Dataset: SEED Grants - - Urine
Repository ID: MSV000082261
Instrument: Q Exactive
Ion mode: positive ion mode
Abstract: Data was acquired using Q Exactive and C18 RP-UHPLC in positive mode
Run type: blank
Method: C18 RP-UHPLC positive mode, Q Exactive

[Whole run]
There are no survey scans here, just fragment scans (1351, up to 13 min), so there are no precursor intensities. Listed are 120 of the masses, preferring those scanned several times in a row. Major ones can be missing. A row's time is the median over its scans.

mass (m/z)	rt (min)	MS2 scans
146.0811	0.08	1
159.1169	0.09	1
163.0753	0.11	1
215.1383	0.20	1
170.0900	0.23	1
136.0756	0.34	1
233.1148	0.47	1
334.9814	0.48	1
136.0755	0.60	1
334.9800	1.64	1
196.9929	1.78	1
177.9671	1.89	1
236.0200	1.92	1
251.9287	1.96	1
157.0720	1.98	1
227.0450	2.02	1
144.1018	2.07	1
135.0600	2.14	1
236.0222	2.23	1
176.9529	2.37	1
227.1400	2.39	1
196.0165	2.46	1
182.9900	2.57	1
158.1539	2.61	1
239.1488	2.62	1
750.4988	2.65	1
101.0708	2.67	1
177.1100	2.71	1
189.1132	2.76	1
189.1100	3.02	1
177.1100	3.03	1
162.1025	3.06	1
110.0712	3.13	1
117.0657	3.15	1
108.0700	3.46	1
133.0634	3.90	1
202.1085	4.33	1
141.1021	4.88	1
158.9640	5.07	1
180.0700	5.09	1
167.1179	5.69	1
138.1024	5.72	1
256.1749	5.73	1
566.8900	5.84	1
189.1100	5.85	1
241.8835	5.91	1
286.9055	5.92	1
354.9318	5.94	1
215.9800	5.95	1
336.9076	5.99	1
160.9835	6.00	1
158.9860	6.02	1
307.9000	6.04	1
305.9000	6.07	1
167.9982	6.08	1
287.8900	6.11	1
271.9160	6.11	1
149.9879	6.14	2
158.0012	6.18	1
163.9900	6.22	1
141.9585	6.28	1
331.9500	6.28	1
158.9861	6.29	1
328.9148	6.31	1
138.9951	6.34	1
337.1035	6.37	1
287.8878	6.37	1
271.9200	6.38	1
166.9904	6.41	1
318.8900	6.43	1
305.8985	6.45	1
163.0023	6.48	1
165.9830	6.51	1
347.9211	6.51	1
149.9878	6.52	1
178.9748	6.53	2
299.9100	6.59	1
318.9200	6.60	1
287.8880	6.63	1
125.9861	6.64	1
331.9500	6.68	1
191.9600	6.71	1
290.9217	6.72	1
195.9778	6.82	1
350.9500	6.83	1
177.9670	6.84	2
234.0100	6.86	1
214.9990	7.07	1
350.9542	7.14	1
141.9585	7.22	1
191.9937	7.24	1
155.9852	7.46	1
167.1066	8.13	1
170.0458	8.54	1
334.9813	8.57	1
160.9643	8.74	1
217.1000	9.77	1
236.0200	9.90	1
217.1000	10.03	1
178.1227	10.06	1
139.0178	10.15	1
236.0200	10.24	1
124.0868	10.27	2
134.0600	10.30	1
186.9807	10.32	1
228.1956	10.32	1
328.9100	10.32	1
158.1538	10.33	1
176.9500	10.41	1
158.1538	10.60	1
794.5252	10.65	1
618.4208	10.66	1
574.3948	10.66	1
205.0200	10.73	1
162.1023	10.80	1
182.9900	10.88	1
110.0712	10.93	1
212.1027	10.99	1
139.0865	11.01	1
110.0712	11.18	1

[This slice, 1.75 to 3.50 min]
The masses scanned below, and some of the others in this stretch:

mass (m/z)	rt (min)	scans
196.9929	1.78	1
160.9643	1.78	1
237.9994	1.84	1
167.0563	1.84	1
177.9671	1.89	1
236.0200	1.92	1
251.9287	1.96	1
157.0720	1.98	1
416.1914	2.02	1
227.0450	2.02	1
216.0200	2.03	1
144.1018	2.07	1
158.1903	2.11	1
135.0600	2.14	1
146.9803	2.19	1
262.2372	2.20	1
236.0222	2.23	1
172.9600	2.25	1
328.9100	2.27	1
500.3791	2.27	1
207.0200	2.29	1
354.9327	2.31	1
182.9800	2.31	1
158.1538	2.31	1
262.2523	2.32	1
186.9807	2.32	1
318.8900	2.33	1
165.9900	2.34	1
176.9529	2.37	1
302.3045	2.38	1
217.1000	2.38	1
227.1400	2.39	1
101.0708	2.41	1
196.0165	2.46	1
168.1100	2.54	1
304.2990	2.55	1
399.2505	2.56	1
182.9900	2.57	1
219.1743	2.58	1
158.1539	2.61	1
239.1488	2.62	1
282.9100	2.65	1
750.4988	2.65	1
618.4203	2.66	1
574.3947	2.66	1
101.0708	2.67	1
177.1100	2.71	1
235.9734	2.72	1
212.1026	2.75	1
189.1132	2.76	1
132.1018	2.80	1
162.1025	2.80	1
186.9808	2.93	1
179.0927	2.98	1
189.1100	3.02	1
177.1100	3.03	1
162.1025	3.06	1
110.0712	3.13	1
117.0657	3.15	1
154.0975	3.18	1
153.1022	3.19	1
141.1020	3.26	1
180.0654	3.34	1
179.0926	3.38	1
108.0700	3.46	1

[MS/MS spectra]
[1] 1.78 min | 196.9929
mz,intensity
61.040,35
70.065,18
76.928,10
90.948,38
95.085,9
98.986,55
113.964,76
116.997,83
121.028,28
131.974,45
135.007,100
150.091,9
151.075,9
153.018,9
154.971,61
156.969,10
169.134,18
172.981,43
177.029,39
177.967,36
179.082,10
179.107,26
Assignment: Probably not a sample metabolite as such: iron adduct ion, FeC4H13O3S+. This scan alone may not settle the call.

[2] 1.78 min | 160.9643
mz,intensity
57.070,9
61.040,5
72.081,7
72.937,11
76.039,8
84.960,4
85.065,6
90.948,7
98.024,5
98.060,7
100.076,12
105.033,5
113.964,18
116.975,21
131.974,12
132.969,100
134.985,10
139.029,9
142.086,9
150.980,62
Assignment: Losses from the precursor: CO to 132.969, CO2 to 116.975.

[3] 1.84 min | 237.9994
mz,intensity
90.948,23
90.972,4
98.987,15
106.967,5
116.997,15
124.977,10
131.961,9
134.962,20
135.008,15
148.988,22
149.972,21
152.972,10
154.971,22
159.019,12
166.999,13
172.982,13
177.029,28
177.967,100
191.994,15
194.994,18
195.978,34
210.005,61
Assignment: Likely inorganic or metal-containing ion.

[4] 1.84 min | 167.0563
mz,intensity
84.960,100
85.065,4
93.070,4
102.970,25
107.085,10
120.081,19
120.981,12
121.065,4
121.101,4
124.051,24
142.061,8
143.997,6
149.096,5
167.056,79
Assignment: Likely formula C6H6N4O2 ([M+H]+, ion C6H7N4O2+). Much of the strong signal is not assigned to this ion.

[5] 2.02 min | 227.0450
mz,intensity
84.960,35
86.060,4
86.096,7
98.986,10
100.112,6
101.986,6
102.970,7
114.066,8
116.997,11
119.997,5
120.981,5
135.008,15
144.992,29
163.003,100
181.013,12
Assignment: Not annotated.

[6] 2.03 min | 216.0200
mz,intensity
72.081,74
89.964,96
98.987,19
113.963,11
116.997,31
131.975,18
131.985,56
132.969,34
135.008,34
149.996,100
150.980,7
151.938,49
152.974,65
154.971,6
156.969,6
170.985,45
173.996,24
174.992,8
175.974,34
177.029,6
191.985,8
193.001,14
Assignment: Likely inorganic or metal-containing ion.

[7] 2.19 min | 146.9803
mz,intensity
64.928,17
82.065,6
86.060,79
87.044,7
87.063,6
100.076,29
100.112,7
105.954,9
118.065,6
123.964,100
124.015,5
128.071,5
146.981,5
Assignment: Unassigned.

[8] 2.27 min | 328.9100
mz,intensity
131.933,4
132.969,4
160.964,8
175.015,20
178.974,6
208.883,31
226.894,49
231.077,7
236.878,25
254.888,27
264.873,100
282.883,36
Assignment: Likely inorganic or metal-containing ion.

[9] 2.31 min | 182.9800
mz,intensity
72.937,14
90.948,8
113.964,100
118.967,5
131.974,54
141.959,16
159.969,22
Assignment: Likely inorganic or metal-containing ion.

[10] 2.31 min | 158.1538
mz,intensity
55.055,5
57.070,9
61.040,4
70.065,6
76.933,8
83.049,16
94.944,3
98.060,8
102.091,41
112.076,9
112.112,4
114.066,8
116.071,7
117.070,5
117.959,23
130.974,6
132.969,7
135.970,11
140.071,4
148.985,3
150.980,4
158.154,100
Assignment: Likely formula C9H19NO ([M+H]+, ion C9H20NO+).

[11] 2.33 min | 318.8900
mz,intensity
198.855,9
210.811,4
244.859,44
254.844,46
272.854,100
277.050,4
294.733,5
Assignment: Likely inorganic or metal-containing ion.

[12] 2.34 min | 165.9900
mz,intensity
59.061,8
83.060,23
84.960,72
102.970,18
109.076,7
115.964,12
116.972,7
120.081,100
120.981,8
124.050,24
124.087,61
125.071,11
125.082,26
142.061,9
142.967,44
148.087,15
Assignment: Unassigned.

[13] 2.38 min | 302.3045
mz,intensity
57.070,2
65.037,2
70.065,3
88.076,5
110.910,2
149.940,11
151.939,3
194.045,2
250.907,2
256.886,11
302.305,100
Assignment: Tentative composition C18H40NO2+.

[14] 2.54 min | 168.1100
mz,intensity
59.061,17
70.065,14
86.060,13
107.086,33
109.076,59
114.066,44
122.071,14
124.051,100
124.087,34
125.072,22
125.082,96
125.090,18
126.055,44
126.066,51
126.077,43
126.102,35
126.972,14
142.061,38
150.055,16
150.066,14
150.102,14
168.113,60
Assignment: By mass alone: 126.102 C6H12N3+, 125.082 C5H9N4+, 124.087 C6H10N3+, 122.071 C6H8N3+, 86.060 C4H8NO+, 70.065 C4H8N+, 59.061 C2H7N2+.

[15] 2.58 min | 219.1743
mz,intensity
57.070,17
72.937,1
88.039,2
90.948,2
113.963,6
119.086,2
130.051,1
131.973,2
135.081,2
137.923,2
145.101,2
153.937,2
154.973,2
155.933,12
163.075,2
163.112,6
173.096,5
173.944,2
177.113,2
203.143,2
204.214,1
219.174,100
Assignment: The ion is C15H23O+.

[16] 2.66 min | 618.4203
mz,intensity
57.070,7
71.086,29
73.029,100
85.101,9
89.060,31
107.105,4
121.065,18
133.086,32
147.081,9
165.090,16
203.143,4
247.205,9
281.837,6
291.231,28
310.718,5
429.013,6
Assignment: Tentative composition C32H60NO10+.
Peak assignments: 57.070 = C4H9+ | 71.086 = C5H11+ | 73.029 = C3H5O2+ | 85.101 = C6H13+ | 89.060 = C4H9O2+ | 121.065 = C8H9O+ | 133.086 = C6H13O3+ | 147.081 = C10H11O+ | 165.090 = C10H13O2+ | 203.143 = C14H19O+ | 247.205 = C17H27O+ | 291.231 = C19H31O2+
Possible structures for C32H56O10 [M+NH4]+ (probability): CCCCCCCCCc1ccc(OCCOCCOCCOCCOCCOCCOCCOCCOC=O)cc1 (in silico) 10% | CCCCCCCCCc1ccc(OCCOCCOCCOCCOCCOCCOCCOCCC(=O)O)cc1 4% | something else 86%

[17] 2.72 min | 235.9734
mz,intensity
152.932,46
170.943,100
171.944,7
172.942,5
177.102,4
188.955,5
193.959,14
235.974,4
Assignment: Likely inorganic or metal-containing ion.

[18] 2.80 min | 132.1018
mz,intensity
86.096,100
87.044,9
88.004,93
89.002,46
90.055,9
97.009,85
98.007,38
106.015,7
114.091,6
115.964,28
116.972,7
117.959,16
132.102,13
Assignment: Likely formula C6H13NO2 ([M+H]+, ion C6H14NO2+). Much of the strong signal is not assigned to this ion.

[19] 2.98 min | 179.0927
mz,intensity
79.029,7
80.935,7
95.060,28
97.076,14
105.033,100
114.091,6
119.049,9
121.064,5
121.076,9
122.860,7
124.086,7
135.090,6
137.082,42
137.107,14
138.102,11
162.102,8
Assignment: Tentative composition C8H11N4O+. This scan alone may not settle the call.
Peak assignments: 79.029 = C4H3N2+ | 95.060 = C5H7N2+ loss of C3H4N2O | 97.076 = C5H9N2+ loss of C3H2N2O | 121.076 = C7H9N2+ loss of CH2N2O | 124.086 = C6H10N3+ loss of C2HNO | 137.082 = C6H9N4+ loss of C2H2O

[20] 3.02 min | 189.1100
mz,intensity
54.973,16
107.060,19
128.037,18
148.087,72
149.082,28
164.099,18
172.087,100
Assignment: By mass alone: 107.060 C6H7N2+.

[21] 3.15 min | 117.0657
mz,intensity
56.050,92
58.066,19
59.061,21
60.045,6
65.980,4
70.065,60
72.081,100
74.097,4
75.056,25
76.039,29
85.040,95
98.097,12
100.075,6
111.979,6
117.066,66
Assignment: Likely formula C4H8N2O2 ([M+H]+, ion C4H9N2O2+).
Peak assignments: 56.050 = C3H6N+ loss of CH3NO2 | 58.066 = C3H8N+ loss of CHNO2 | 59.061 = C2H7N2+ loss of C2H2O2 | 60.045 = C2H6NO+ loss of C2H3NO | 75.056 = C2H7N2O+ loss of C2H2O | 76.039 = C2H6NO2+ loss of C2H3N | 85.040 = C3H5N2O+ loss of CH4O | 117.066 = C4H9N2O2+ (precursor)

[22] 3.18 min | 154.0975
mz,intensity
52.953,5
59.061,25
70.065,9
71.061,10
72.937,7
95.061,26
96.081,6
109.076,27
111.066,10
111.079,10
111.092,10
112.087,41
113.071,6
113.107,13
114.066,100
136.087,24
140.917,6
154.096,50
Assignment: Tentatively N-Acetylhistamine, CC(=O)NCCc1c[nH]cn1 (C7H11N3O, [M+H]+).
Peak assignments: 59.061 = C2H7N2+ loss of C5H5NO | 70.065 = C4H8N+ loss of C3H4N2O | 71.061 = C3H7N2+ loss of C4H5NO | 95.061 = C5H7N2+ loss of C2H5NO | 96.081 = C6H10N+ loss of CH2N2O | 109.076 = C6H9N2+ loss of CH3NO | 111.092 = C6H11N2+ loss of HNCO | 112.087 = C5H10N3+ loss of C2H2O | 113.071 = C5H9N2O+ loss of C2H3N | 114.066 = C4H8N3O+ loss of C3H4 | 136.087 = C7H10N3+ loss of H2O | 154.096 = C7H12N3O+ (precursor)
Possible structures for C7H11N3O [M+H]+ (probability): N-Acetylhistamine, CC(=O)NCCc1c[nH]cn1 58% | something else 42%

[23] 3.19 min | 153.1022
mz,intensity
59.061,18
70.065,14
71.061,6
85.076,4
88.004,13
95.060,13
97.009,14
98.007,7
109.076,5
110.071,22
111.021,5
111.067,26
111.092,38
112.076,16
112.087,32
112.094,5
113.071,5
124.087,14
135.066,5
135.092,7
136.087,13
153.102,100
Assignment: Tentative composition C8H13N2O+.

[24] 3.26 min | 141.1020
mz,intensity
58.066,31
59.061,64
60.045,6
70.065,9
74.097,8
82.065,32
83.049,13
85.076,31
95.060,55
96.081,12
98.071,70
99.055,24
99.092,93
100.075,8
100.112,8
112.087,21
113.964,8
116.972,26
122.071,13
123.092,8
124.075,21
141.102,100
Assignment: Likely formula C7H12N2O ([M+H]+, ion C7H13N2O+).
Peak assignments: 58.066 = C3H8N+ loss of C4H5NO | 59.061 = C2H7N2+ loss of C5H6O | 60.045 = C2H6NO+ loss of C5H7N | 70.065 = C4H8N+ loss of C3H5NO | 74.097 = C4H12N+ loss of C3HNO | 82.065 = C5H8N+ loss of C2H5NO | 83.049 = C5H7O+ loss of C2H6N2 | 85.076 = C4H9N2+ loss of C3H4O | 95.060 = C5H7N2+ loss of C2H6O | 96.081 = C6H10N+ loss of CH3NO | 99.055 = C4H7N2O+ loss of C3H6 | 99.092 = C5H11N2+ loss of C2H2O | 123.092 = C7H11N2+ loss of H2O | 124.075 = C7H10NO+ loss of NH3 | 141.102 = C7H13N2O+ (precursor)

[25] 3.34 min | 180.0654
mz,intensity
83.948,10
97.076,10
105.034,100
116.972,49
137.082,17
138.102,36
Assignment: The ion is C9H10NO3+.

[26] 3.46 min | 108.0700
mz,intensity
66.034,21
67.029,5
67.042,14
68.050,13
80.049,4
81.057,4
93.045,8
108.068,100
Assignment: By mass alone: 93.045 C5H5N2+, 80.049 C5H6N+, 68.050 C4H6N+, 67.029 C3H3N2+, 66.034 C4H4N+.

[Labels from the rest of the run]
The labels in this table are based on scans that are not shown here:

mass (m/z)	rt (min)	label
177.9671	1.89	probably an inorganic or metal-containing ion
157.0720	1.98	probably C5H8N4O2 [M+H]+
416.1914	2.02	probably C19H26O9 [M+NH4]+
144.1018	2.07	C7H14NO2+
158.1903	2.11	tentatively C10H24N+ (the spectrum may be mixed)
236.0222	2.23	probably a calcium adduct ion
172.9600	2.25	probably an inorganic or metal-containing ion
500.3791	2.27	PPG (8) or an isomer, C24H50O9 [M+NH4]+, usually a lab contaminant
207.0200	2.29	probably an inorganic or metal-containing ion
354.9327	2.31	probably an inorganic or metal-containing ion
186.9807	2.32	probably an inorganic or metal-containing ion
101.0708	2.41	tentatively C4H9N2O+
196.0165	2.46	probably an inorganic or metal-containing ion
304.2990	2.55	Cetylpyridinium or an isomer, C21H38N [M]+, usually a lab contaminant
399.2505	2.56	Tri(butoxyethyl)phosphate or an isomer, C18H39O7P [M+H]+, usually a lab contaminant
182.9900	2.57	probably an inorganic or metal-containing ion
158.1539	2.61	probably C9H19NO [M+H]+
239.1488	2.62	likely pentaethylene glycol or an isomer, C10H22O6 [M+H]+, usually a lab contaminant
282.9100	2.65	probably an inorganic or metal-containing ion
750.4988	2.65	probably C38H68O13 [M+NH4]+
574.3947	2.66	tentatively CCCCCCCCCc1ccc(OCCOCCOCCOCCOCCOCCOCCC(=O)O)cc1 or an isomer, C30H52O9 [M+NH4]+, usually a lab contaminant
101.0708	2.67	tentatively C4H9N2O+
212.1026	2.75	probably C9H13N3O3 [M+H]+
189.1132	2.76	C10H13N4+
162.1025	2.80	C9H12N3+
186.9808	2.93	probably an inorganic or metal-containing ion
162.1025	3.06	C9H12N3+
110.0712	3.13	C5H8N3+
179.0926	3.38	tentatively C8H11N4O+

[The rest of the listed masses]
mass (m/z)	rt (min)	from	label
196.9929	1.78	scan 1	probably an iron adduct ion
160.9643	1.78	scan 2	not assigned
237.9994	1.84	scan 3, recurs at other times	probably an inorganic or metal-containing ion (perhaps background, or a peak's tail)
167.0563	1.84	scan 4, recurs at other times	probably C6H6N4O2 [M+H]+ (the spectrum may be mixed) (perhaps background, or a peak's tail)
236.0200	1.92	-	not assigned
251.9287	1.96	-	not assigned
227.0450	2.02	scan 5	not assigned
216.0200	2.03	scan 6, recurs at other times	probably an inorganic or metal-containing ion (perhaps background, or a peak's tail)
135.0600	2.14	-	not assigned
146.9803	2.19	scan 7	not assigned
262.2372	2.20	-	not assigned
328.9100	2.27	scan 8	probably an inorganic or metal-containing ion
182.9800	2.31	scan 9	probably an inorganic or metal-containing ion
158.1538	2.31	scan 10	probably C9H19NO [M+H]+
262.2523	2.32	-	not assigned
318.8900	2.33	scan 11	probably an inorganic or metal-containing ion
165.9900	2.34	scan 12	not assigned
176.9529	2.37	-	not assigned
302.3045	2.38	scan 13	tentatively C18H40NO2+
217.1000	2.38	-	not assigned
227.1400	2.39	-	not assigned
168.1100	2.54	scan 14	not assigned
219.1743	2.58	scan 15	probably C15H23O+
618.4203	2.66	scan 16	tentatively C32H60NO10+
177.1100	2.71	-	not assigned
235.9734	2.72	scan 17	probably an inorganic or metal-containing ion
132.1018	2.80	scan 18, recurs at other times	probably C6H13NO2 [M+H]+ (the spectrum may be mixed) (perhaps background, or a peak's tail)
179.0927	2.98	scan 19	tentatively C8H11N4O+
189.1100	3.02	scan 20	not assigned
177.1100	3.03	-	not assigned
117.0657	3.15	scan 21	probably C4H8N2O2 [M+H]+
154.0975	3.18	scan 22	tentatively N-Acetylhistamine, C7H11N3O [M+H]+
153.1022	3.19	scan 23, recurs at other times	tentatively C8H13N2O+ (perhaps background, or a peak's tail)
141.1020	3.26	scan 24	probably C7H12N2O [M+H]+
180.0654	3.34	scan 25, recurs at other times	probably C9H10NO3+ (perhaps background, or a peak's tail)
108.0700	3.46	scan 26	not assigned